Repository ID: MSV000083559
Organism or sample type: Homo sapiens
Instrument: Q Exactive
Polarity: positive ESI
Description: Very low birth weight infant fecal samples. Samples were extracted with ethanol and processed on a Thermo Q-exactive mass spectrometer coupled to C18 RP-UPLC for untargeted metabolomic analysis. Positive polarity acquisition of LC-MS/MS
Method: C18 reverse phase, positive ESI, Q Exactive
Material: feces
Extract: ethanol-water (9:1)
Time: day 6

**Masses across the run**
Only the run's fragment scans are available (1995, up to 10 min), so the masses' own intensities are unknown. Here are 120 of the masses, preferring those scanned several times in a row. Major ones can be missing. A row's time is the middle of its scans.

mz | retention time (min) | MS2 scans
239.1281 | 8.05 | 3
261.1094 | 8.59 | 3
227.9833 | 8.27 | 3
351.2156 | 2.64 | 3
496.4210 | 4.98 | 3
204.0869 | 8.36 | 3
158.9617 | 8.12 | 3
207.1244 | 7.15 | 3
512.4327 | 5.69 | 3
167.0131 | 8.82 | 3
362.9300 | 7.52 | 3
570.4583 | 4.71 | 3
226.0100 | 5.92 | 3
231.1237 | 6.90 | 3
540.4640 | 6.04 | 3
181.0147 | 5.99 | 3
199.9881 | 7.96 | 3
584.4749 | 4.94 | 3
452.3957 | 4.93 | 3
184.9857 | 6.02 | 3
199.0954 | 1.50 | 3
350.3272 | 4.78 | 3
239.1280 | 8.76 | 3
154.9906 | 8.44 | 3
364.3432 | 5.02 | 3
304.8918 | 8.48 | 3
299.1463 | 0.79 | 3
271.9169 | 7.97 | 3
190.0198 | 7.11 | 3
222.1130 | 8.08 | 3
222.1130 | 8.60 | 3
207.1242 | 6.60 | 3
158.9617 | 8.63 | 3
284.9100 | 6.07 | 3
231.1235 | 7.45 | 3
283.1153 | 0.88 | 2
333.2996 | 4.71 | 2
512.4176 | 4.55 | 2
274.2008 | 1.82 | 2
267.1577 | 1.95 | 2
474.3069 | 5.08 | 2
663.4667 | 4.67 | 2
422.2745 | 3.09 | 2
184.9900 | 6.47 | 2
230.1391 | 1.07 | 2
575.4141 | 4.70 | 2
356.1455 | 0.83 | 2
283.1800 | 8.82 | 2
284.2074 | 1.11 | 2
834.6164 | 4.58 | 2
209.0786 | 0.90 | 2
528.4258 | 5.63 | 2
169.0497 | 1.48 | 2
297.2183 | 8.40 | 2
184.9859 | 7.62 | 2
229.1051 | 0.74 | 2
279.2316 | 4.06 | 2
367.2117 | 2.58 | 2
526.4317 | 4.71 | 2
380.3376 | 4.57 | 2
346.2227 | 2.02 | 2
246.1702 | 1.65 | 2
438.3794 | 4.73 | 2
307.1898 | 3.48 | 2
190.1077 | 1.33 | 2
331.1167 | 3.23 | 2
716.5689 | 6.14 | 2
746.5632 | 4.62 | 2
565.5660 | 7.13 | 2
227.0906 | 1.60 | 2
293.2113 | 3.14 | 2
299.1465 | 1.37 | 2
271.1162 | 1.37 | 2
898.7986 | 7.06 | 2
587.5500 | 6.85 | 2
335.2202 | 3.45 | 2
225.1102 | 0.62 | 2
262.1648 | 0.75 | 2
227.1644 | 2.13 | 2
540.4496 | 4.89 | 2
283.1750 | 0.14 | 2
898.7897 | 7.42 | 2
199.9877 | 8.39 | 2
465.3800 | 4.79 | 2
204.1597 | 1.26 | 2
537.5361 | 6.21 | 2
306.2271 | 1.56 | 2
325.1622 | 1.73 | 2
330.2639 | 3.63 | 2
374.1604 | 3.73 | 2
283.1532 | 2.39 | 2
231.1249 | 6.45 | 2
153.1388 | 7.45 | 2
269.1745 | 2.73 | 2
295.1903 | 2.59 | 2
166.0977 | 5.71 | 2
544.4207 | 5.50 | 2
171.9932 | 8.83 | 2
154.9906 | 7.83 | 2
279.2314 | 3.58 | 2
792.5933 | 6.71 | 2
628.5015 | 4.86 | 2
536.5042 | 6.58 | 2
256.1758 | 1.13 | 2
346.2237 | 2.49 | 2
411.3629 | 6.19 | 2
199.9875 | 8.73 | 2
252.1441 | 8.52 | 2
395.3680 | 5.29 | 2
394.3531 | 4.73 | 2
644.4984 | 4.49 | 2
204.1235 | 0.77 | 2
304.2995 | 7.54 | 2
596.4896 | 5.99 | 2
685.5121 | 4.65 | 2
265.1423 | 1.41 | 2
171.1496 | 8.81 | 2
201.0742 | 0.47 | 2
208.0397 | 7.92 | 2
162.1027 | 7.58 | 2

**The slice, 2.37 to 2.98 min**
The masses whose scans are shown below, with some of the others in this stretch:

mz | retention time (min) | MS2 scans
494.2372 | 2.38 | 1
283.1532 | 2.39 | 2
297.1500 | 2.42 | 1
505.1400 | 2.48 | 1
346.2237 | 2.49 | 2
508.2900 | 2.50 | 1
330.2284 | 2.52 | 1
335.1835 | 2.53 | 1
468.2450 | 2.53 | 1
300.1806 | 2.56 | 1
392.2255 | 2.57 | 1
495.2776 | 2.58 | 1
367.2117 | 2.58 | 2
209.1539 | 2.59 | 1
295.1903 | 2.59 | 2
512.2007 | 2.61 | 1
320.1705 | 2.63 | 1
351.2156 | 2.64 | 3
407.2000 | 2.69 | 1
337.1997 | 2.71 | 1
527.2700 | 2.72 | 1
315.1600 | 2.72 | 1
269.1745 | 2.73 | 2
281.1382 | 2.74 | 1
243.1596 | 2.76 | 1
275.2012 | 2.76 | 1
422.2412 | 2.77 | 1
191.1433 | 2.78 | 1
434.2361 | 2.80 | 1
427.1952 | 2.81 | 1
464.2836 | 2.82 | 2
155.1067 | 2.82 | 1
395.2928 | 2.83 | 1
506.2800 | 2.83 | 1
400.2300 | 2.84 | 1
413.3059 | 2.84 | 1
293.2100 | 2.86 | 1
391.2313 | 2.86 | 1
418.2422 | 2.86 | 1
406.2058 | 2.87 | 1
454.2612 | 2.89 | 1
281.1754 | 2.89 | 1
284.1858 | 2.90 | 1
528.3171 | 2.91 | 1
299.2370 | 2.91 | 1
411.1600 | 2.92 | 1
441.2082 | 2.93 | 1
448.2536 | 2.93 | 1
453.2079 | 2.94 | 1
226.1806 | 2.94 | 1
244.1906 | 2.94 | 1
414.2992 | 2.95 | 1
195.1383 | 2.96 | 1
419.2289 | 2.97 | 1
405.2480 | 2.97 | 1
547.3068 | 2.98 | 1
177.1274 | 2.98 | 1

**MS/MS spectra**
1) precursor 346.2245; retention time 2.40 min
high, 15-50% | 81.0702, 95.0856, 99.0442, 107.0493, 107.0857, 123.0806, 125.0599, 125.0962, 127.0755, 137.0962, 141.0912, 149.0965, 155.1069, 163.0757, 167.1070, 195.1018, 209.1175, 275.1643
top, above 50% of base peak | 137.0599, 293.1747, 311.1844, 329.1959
Likely formula C17H28O6 ([M+NH4]+, ion C17H32NO6+). Estimated probability 0.98.
Fragment ions: 81.0702 C6H9+ | 95.0856 C7H11+ | 99.0442 C5H7O2+ | 107.0493 C7H7O+ | 107.0857 C8H11+ | 123.0806 C8H11O+ | 125.0599 C7H9O2+ | 125.0962 C8H13O+ | 127.0755 C7H11O2+ | 137.0599 C8H9O2+ | 137.0962 C9H13O+ | 141.0912 C8H13O2+ | 149.0965 C10H13O+ | 155.1069 C9H15O2+ | 163.0757 C10H11O2+ | 167.1070 C10H15O2+ | 275.1643 C17H23O3+ | 293.1747 C17H25O4+ (loss of 2 H2O + NH3) | 311.1844 C17H27O5+ (loss of H2O + NH3) | 329.1959 C17H29O6+ (loss of NH3)

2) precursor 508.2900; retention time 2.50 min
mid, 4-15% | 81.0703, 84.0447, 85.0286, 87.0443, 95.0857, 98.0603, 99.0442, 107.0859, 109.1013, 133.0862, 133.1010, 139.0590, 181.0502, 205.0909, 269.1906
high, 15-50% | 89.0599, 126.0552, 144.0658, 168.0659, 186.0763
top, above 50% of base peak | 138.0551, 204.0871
Tentative composition C27H42NO8+. Estimated probability 0.81.
Fragment ions: 81.0703 C6H9+ | 84.0447 C4H6NO+ | 85.0286 C4H5O2+ | 87.0443 C4H7O2+ | 95.0857 C7H11+ | 98.0603 C5H8NO+ | 99.0442 C5H7O2+ | 107.0859 C8H11+ | 109.1013 C8H13+ | 126.0552 C6H8NO2+ | 133.1010 C10H13+ | 138.0551 C7H8NO2+ | 144.0658 C6H10NO3+ | 168.0659 C8H10NO3+ | 181.0502 C9H9O4+ | 186.0763 C8H12NO4+ | 204.0871 C8H14NO5+ | 269.1906 C19H25O+

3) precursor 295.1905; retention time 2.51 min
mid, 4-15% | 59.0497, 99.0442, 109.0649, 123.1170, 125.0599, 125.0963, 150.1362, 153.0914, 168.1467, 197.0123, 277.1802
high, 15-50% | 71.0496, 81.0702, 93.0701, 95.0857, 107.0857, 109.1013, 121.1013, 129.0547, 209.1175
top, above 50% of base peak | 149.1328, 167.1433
Composition C17H27O4+; not identified further. Estimated probability 0.99.
Fragment ions: 59.0497 C3H7O+ | 71.0496 C4H7O+ | 81.0702 C6H9+ | 93.0701 C7H9+ | 95.0857 C7H11+ | 99.0442 C5H7O2+ | 107.0857 C8H11+ | 109.0649 C7H9O+ | 109.1013 C8H13+ | 121.1013 C9H13+ | 123.1170 C9H15+ | 125.0599 C7H9O2+ | 125.0963 C8H13O+ | 129.0547 C6H9O3+ | 149.1328 C11H17+ | 153.0914 C9H13O2+ | 167.1433 C11H19O+ | 209.1175 C12H17O3+ (loss of C5H10O) | 277.1802 C17H25O3+ (loss of H2O)

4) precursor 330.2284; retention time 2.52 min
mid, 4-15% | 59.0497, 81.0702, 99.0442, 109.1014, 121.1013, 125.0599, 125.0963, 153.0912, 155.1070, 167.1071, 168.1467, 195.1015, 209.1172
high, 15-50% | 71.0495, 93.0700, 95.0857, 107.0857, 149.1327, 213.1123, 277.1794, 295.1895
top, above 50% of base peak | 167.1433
Likely formula C17H28O5 ([M+NH4]+, ion C17H32NO5+). Estimated probability 0.94.
Fragment ions: 59.0497 C3H7O+ | 71.0495 C4H7O+ | 81.0702 C6H9+ | 93.0700 C7H9+ | 95.0857 C7H11+ | 99.0442 C5H7O2+ | 107.0857 C8H11+ | 109.1014 C8H13+ | 121.1013 C9H13+ | 125.0599 C7H9O2+ | 125.0963 C8H13O+ | 149.1327 C11H17+ | 153.0912 C9H13O2+ | 155.1070 C9H15O2+ | 167.1071 C10H15O2+ | 167.1433 C11H19O+ | 213.1123 C11H17O4+ | 277.1794 C17H25O3+ (loss of 2 H2O + NH3) | 295.1895 C17H27O4+ (loss of H2O + NH3)

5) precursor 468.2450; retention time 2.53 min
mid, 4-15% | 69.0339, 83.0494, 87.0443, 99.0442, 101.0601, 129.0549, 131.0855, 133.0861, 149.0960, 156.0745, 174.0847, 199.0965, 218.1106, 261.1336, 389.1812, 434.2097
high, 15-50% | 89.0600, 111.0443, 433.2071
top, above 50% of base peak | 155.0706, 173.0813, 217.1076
Likely formula C20H34O11 ([M+NH4]+, ion C20H38NO11+). Estimated probability 0.95. Class: Carboxylic acids and derivatives.
Structure candidates for C20H34O11 [M+NH4]+, most likely first: O=C(O)CCCCC(=O)OCCOCCOCCOCCOC(=O)CCCCC(=O)O: 7% | O=C(CCCCC(=O)OCCOCCOC(=O)CCCCC(=O)OCCO)OCCO (in silico): 5% | other: 88%
Fragment ions: 69.0339 C4H5O+ | 83.0494 C5H7O+ | 87.0443 C4H7O2+ | 89.0600 C4H9O2+ | 99.0442 C5H7O2+ | 101.0601 C5H9O2+ | 111.0443 C6H7O2+ | 129.0549 C6H9O3+ | 131.0855 C10H11+ | 133.0861 C6H13O3+ | 149.0960 C10H13O+ | 155.0706 C8H11O3+ | 173.0813 C8H13O4+ | 199.0965 C10H15O4+ | 217.1076 C10H17O5+ | 261.1336 C12H21O6+ | 389.1812 C18H29O9+ | 433.2071 C20H33O10+ (loss of H2O + NH3)

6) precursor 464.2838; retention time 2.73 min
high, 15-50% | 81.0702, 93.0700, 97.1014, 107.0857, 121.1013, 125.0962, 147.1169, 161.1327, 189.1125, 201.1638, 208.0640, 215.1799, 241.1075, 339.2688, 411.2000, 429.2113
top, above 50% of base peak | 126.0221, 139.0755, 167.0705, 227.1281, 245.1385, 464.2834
Composition C26H42NO4S+; not identified further. May be an in-source fragment. Estimated probability 0.97.
Fragment ions: 81.0702 C6H9+ | 93.0700 C7H9+ | 97.1014 C7H13+ | 107.0857 C8H11+ | 121.1013 C9H13+ | 125.0962 C8H13O+ | 126.0221 C2H8NO3S+ | 139.0755 C8H11O2+ | 147.1169 C11H15+ | 161.1327 C12H17+ | 167.0705 C9H11O3+ | 189.1125 C9H17O4+ | 201.1638 C15H21+ | 208.0640 C7H14NO4S+ | 215.1799 C16H23+ | 227.1281 C12H19O4+ | 339.2688 C24H35O+ | 464.2834 precursor

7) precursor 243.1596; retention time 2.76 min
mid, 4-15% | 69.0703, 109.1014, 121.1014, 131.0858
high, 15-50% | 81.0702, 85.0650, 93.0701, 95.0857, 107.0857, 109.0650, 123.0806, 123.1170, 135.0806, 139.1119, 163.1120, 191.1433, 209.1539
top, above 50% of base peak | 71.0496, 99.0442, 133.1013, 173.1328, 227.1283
Likely formula C13H22O4 ([M+H]+, ion C13H23O4+). Estimated probability 0.89.
Fragment ions: 69.0703 C5H9+ | 71.0496 C4H7O+ | 81.0702 C6H9+ | 85.0650 C5H9O+ | 93.0701 C7H9+ | 95.0857 C7H11+ | 99.0442 C5H7O2+ | 107.0857 C8H11+ | 109.0650 C7H9O+ | 109.1014 C8H13+ | 121.1014 C9H13+ | 123.0806 C8H11O+ | 123.1170 C9H15+ | 131.0858 C10H11+ | 133.1013 C10H13+ | 139.1119 C9H15O+ | 163.1120 C11H15O+ | 227.1283 C12H19O4+ (loss of CH4)

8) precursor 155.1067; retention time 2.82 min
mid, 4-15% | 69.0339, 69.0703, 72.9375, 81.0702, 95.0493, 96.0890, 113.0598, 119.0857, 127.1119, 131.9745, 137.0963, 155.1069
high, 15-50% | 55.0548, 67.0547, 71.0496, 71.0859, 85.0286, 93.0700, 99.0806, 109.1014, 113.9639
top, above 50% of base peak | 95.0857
Composition C9H15O2+; not identified further. Estimated probability 1.00.
Fragment ions: 55.0548 C4H7+ | 67.0547 C5H7+ (loss of C4H8O2) | 69.0339 C4H5O+ (loss of C5H10O) | 69.0703 C5H9+ (loss of C4H6O2) | 71.0496 C4H7O+ (loss of C5H8O) | 71.0859 C5H11+ (loss of C4H4O2) | 81.0702 C6H9+ (loss of C3H6O2) | 85.0286 C4H5O2+ (loss of C5H10) | 93.0700 C7H9+ (loss of C2H6O2) | 95.0493 C6H7O+ (loss of C3H8O) | 95.0857 C7H11+ (loss of C2H4O2) | 99.0806 C6H11O+ (loss of C3H4O) | 109.1014 C8H13+ (loss of CH2O2) | 113.0598 C6H9O2+ (loss of C3H6) | 119.0857 C9H11+ (loss of 2 H2O) | 127.1119 C8H15O+ (loss of CO) | 137.0963 C9H13O+ (loss of H2O) | 155.1069 precursor

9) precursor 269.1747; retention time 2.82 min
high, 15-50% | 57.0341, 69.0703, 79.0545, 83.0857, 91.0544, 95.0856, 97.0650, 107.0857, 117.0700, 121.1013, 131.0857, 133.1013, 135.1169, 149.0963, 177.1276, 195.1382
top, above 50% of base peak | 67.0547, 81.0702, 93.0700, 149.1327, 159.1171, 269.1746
Composition C15H25O4+; not identified further. Estimated probability 1.00.
Fragment ions: 57.0341 C3H5O+ | 67.0547 C5H7+ | 69.0703 C5H9+ | 79.0545 C6H7+ | 81.0702 C6H9+ | 83.0857 C6H11+ | 91.0544 C7H7+ | 93.0700 C7H9+ | 95.0856 C7H11+ | 97.0650 C6H9O+ | 107.0857 C8H11+ | 117.0700 C9H9+ | 121.1013 C9H13+ | 131.0857 C10H11+ | 133.1013 C10H13+ | 135.1169 C10H15+ | 149.0963 C10H13O+ | 149.1327 C11H17+ | 159.1171 C12H15+ | 177.1276 C12H17O+ (loss of C3H8O3) | 195.1382 C12H19O2+ (loss of C3H6O2) | 269.1746 precursor

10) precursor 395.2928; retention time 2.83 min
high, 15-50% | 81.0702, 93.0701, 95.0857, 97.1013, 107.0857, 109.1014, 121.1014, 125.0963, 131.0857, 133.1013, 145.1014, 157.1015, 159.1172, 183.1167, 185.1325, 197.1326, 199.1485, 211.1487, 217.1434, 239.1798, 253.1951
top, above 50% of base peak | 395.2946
Composition C27H39O2+; not identified further. Estimated probability 0.92.
Fragment ions: 81.0702 C6H9+ | 93.0701 C7H9+ | 95.0857 C7H11+ | 97.1013 C7H13+ | 107.0857 C8H11+ | 109.1014 C8H13+ | 121.1014 C9H13+ | 125.0963 C8H13O+ | 131.0857 C10H11+ | 133.1013 C10H13+ | 145.1014 C11H13+ | 157.1015 C12H13+ | 159.1172 C12H15+ | 183.1167 C14H15+ | 185.1325 C14H17+ | 197.1326 C15H17+ | 199.1485 C15H19+ | 211.1487 C16H19+ | 239.1798 C18H23+ | 253.1951 C19H25+ | 395.2946 precursor

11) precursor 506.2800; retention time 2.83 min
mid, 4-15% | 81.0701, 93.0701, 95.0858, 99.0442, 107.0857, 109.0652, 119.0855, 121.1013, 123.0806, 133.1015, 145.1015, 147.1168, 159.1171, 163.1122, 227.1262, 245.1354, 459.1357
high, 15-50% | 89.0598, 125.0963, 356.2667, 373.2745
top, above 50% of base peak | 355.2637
Tentative composition C24H44NO8S+. A better scan would help confirm this.

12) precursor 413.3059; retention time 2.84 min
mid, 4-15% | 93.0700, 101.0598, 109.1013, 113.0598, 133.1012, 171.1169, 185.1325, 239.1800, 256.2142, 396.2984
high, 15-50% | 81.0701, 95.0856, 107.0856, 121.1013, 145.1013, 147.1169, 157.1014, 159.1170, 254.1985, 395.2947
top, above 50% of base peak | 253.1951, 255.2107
Composition C27H41O3+; not identified further. Estimated probability 1.00. Class: Steroids and steroid derivatives.
Fragment ions: 81.0701 C6H9+ | 93.0700 C7H9+ | 95.0856 C7H11+ | 101.0598 C5H9O2+ | 107.0856 C8H11+ | 109.1013 C8H13+ | 113.0598 C6H9O2+ | 121.1013 C9H13+ | 133.1012 C10H13+ | 145.1013 C11H13+ | 147.1169 C11H15+ | 157.1014 C12H13+ | 159.1170 C12H15+ | 171.1169 C13H15+ | 185.1325 C14H17+ | 239.1800 C18H23+ | 253.1951 C19H25+ | 255.2107 C19H27+ | 395.2947 C27H39O2+ (loss of H2O)

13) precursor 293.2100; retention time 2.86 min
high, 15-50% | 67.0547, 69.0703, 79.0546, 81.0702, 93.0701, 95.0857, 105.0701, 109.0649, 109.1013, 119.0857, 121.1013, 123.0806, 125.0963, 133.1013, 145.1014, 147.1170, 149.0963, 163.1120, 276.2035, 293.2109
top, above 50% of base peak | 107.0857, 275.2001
Composition C18H29O3+; not identified further. Estimated probability 1.00. Class: Fatty Acyls.
Fragment ions: 67.0547 C5H7+ | 69.0703 C5H9+ | 79.0546 C6H7+ | 81.0702 C6H9+ | 93.0701 C7H9+ | 95.0857 C7H11+ | 105.0701 C8H9+ | 107.0857 C8H11+ | 109.0649 C7H9O+ | 109.1013 C8H13+ | 119.0857 C9H11+ | 121.1013 C9H13+ | 123.0806 C8H11O+ | 125.0963 C8H13O+ | 133.1013 C10H13+ | 145.1014 C11H13+ | 147.1170 C11H15+ | 149.0963 C10H13O+ | 163.1120 C11H15O+ | 275.2001 C18H27O2+ (loss of H2O) | 293.2109 precursor

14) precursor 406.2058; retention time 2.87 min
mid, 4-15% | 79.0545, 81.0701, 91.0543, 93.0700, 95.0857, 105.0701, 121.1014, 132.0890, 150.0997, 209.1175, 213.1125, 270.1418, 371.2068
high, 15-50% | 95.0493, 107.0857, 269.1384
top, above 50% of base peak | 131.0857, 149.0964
Likely formula C18H28O9 ([M+NH4]+, ion C18H32NO9+). Estimated probability 0.96.
Structure candidates for C18H28O9 [M+NH4]+, most likely first: CC(=O)OCC(OC(C)=O)C1(C)CCC(C(C)(COC(C)=O)OC(C)=O)O1: 11% | other: 89%
Fragment ions: 79.0545 C6H7+ | 81.0701 C6H9+ | 91.0543 C7H7+ | 93.0700 C7H9+ | 95.0493 C6H7O+ | 95.0857 C7H11+ | 105.0701 C8H9+ | 107.0857 C8H11+ | 121.1014 C9H13+ | 131.0857 C10H11+ | 149.0964 C10H13O+ | 209.1175 C12H17O3+ | 213.1125 C11H17O4+ | 269.1384 C14H21O5+

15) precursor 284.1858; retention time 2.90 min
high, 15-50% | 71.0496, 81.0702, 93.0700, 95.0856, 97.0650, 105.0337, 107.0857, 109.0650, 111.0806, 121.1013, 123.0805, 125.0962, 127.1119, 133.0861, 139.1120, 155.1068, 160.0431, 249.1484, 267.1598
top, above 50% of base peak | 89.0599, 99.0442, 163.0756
Tentative composition C15H26NO4+. Estimated probability 0.81.
Fragment ions: 71.0496 C4H7O+ | 81.0702 C6H9+ | 93.0700 C7H9+ | 95.0856 C7H11+ | 97.0650 C6H9O+ | 99.0442 C5H7O2+ | 105.0337 C7H5O+ | 107.0857 C8H11+ | 109.0650 C7H9O+ | 111.0806 C7H11O+ | 121.1013 C9H13+ | 123.0805 C8H11O+ | 125.0962 C8H13O+ | 127.1119 C8H15O+ | 139.1120 C9H15O+ | 155.1068 C9H15O2+ | 249.1484 C15H21O3+ (loss of H2O + NH3) | 267.1598 C15H23O4+ (loss of NH3)

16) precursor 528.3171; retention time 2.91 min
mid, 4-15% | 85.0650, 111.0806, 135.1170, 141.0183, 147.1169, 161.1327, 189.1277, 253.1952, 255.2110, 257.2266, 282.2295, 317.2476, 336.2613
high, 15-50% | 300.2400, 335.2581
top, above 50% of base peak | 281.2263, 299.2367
Likely formula C27H42O9 ([M+NH4]+, ion C27H46NO9+). Estimated probability 0.95. Class: Steroids and steroid derivatives.
Fragment ions: 85.0650 C5H9O+ | 111.0806 C7H11O+ | 135.1170 C10H15+ | 141.0183 C6H5O4+ | 147.1169 C11H15+ | 161.1327 C12H17+ | 189.1277 C13H17O+ | 253.1952 C19H25+ | 255.2110 C19H27+ | 257.2266 C19H29+ | 281.2263 C21H29+ | 299.2367 C21H31O+ | 317.2476 C21H33O2+ | 335.2581 C21H35O3+

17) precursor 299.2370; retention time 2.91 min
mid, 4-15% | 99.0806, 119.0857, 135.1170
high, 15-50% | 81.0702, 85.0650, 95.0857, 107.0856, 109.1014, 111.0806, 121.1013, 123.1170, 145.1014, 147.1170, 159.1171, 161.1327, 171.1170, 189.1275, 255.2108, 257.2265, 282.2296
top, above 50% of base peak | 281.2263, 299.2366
Composition C21H31O+; not identified further. Estimated probability 1.00.
Fragment ions: 81.0702 C6H9+ | 85.0650 C5H9O+ | 95.0857 C7H11+ | 99.0806 C6H11O+ | 107.0856 C8H11+ | 109.1014 C8H13+ | 111.0806 C7H11O+ | 119.0857 C9H11+ | 121.1013 C9H13+ | 123.1170 C9H15+ | 135.1170 C10H15+ | 145.1014 C11H13+ | 147.1170 C11H15+ | 159.1171 C12H15+ | 161.1327 C12H17+ | 171.1170 C13H15+ | 189.1275 C13H17O+ | 255.2108 C19H27+ (loss of C2H4O) | 257.2265 C19H29+ (loss of C2H2O) | 281.2263 C21H29+ (loss of H2O) | 299.2366 precursor

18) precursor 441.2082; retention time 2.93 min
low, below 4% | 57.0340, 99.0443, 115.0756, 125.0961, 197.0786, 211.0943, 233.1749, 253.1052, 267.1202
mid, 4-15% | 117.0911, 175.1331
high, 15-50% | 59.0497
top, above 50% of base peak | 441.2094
Likely formula C20H34O9 ([M+Na]+, ion C20H34NaO9+). Estimated probability 0.98.
Fragment ions: 57.0340 C3H5O+ | 59.0497 C3H7O+ | 99.0443 C5H7O2+ | 115.0756 C6H11O2+ | 117.0911 C6H13O2+ | 125.0961 C8H13O+ | 175.1331 C9H19O3+ | 197.0786 C8H14NaO4+ | 211.0943 C9H16NaO4+ | 233.1749 C12H25O4+ | 253.1052 C11H18NaO5+ | 267.1202 C12H20NaO5+ | 441.2094 precursor

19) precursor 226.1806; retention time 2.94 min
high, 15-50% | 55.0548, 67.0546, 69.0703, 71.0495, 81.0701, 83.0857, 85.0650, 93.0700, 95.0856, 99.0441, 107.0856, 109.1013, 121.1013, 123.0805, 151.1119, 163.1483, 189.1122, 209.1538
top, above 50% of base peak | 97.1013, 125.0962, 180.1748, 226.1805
Composition C13H24NO2+; not identified further. Estimated probability 0.96.
Fragment ions: 55.0548 C4H7+ | 67.0546 C5H7+ | 69.0703 C5H9+ | 71.0495 C4H7O+ | 81.0701 C6H9+ | 83.0857 C6H11+ | 85.0650 C5H9O+ | 93.0700 C7H9+ | 95.0856 C7H11+ | 97.1013 C7H13+ | 99.0441 C5H7O2+ | 107.0856 C8H11+ | 109.1013 C8H13+ | 121.1013 C9H13+ | 123.0805 C8H11O+ | 125.0962 C8H13O+ | 151.1119 C10H15O+ (loss of C3H9NO) | 163.1483 C12H19+ (loss of CH5NO2) | 180.1748 C12H22N+ (loss of CH2O2) | 209.1538 C13H21O2+ (loss of NH3) | 226.1805 precursor

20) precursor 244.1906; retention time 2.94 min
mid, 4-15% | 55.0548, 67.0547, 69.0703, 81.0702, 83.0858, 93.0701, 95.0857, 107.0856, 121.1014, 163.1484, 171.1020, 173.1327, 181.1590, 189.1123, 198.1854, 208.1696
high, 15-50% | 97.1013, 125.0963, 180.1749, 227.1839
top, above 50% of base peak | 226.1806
Likely formula C13H25NO3 ([M+H]+, ion C13H26NO3+). Estimated probability 0.96.
Structure candidates for C13H25NO3 [M+H]+, most likely first: 13-amino-13-oxotridecanoic acid, NC(=O)CCCCCCCCCCCC(=O)O (in silico): 21% | other: 79%
Fragment ions: 55.0548 C4H7+ | 67.0547 C5H7+ | 69.0703 C5H9+ | 81.0702 C6H9+ | 83.0858 C6H11+ | 93.0701 C7H9+ | 95.0857 C7H11+ | 97.1013 C7H13+ | 107.0856 C8H11+ | 121.1014 C9H13+ | 125.0963 C8H13O+ | 163.1484 C12H19+ | 171.1020 C9H15O3+ (loss of C4H11N) | 173.1327 C13H17+ | 180.1749 C12H22N+ (loss of CH2O2 + H2O) | 181.1590 C12H21O+ (loss of CH5NO2) | 198.1854 C12H24NO+ (loss of CH2O2) | 208.1696 C13H22NO+ (loss of 2 H2O) | 226.1806 C13H24NO2+ (loss of H2O)

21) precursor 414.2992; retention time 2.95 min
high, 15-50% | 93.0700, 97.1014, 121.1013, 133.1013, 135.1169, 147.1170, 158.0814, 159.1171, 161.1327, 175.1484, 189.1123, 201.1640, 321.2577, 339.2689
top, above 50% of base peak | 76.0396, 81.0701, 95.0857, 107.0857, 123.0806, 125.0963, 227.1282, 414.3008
Composition C26H40NO3+; not identified further. Estimated probability 1.00. Class: Steroids and steroid derivatives.
Fragment ions: 76.0396 C2H6NO2+ | 81.0701 C6H9+ | 93.0700 C7H9+ | 95.0857 C7H11+ | 97.1014 C7H13+ | 107.0857 C8H11+ | 121.1013 C9H13+ | 123.0806 C8H11O+ | 125.0963 C8H13O+ | 133.1013 C10H13+ | 135.1169 C10H15+ | 147.1170 C11H15+ | 158.0814 C7H12NO3+ | 159.1171 C12H15+ | 161.1327 C12H17+ | 175.1484 C13H19+ | 201.1640 C15H21+ | 321.2577 C24H33+ (loss of C2H7NO3) | 339.2689 C24H35O+ (loss of C2H5NO2) | 414.3008 precursor

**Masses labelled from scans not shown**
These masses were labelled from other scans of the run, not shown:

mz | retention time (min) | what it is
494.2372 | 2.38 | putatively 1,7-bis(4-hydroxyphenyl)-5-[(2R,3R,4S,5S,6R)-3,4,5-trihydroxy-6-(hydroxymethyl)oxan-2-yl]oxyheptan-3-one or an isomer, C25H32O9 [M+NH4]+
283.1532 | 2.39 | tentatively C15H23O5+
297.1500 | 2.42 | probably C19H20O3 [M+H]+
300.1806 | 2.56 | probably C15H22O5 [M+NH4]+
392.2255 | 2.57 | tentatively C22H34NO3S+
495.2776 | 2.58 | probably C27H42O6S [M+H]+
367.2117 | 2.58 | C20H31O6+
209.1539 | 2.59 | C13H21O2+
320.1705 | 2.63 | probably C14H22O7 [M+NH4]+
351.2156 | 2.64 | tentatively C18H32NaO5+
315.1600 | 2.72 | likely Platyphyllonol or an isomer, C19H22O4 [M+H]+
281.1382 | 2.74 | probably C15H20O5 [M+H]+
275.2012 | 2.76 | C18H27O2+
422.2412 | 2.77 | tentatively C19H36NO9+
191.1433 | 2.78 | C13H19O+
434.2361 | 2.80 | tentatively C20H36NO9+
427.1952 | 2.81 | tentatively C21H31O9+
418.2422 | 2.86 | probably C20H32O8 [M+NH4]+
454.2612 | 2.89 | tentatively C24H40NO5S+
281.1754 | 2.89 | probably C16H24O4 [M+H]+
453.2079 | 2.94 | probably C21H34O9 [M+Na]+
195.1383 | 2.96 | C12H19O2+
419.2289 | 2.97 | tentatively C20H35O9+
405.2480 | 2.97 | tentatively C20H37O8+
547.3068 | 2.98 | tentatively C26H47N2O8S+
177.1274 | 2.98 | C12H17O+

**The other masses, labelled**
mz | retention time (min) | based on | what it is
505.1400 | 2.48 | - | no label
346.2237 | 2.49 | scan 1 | probably C17H28O6 [M+NH4]+
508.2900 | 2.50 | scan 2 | tentatively C27H42NO8+
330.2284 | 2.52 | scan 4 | probably C17H28O5 [M+NH4]+
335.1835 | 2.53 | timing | probably [M+Na]+ of the molecule that gives 330.2284 (C17H28O5)
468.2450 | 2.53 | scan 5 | probably C20H34O11 [M+NH4]+
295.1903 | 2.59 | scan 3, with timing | probably [M+H-H2O]+ of the molecule that gives 330.2284 (C17H28O5)
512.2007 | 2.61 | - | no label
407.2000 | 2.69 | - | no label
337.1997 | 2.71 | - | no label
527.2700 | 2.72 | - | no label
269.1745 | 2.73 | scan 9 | C15H25O4+
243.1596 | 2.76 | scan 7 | probably C13H22O4 [M+H]+
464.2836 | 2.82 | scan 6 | probably C26H42NO4S+
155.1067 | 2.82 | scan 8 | C9H15O2+
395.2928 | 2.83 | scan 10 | C27H39O2+
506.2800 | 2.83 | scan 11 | tentatively C24H44NO8S+
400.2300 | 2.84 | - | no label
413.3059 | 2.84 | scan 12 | C27H41O3+
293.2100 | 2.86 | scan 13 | C18H29O3+
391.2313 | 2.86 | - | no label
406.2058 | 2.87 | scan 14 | probably C18H28O9 [M+NH4]+
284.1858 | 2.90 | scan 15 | tentatively C15H26NO4+
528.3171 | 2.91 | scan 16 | probably C27H42O9 [M+NH4]+
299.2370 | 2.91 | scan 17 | C21H31O+
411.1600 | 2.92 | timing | probably [M+Na]+ of the molecule that gives 406.2058 (C18H28O9)
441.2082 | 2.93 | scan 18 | probably C20H34O9 [M+Na]+
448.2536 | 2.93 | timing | probably [M+NH4]+ of the molecule that gives 453.2079 (C21H34O9)
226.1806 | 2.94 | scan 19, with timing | probably [M+H-H2O]+ of the molecule that gives 244.1906 (C13H25NO3)
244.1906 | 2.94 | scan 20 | probably C13H25NO3 [M+H]+
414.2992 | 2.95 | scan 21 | C26H40NO3+

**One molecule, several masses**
- At 2.52 min, 3 masses probably come from one molecule, C17H28O5: 330.2284 [M+NH4]+, 335.1835 [M+Na]+ and 295.1903 [M+H-H2O]+.
- At 2.87 min, 2 masses probably come from one molecule, C18H28O9: 406.2058 [M+NH4]+ and 411.1600 [M+Na]+.
- At 2.94 min, 2 masses probably come from one molecule, C21H34O9: 453.2079 [M+Na]+ and 448.2536 [M+NH4]+.
- At 2.94 min, 2 masses probably come from one molecule, C13H25NO3: 244.1906 [M+H]+ and 226.1806 [M+H-H2O]+.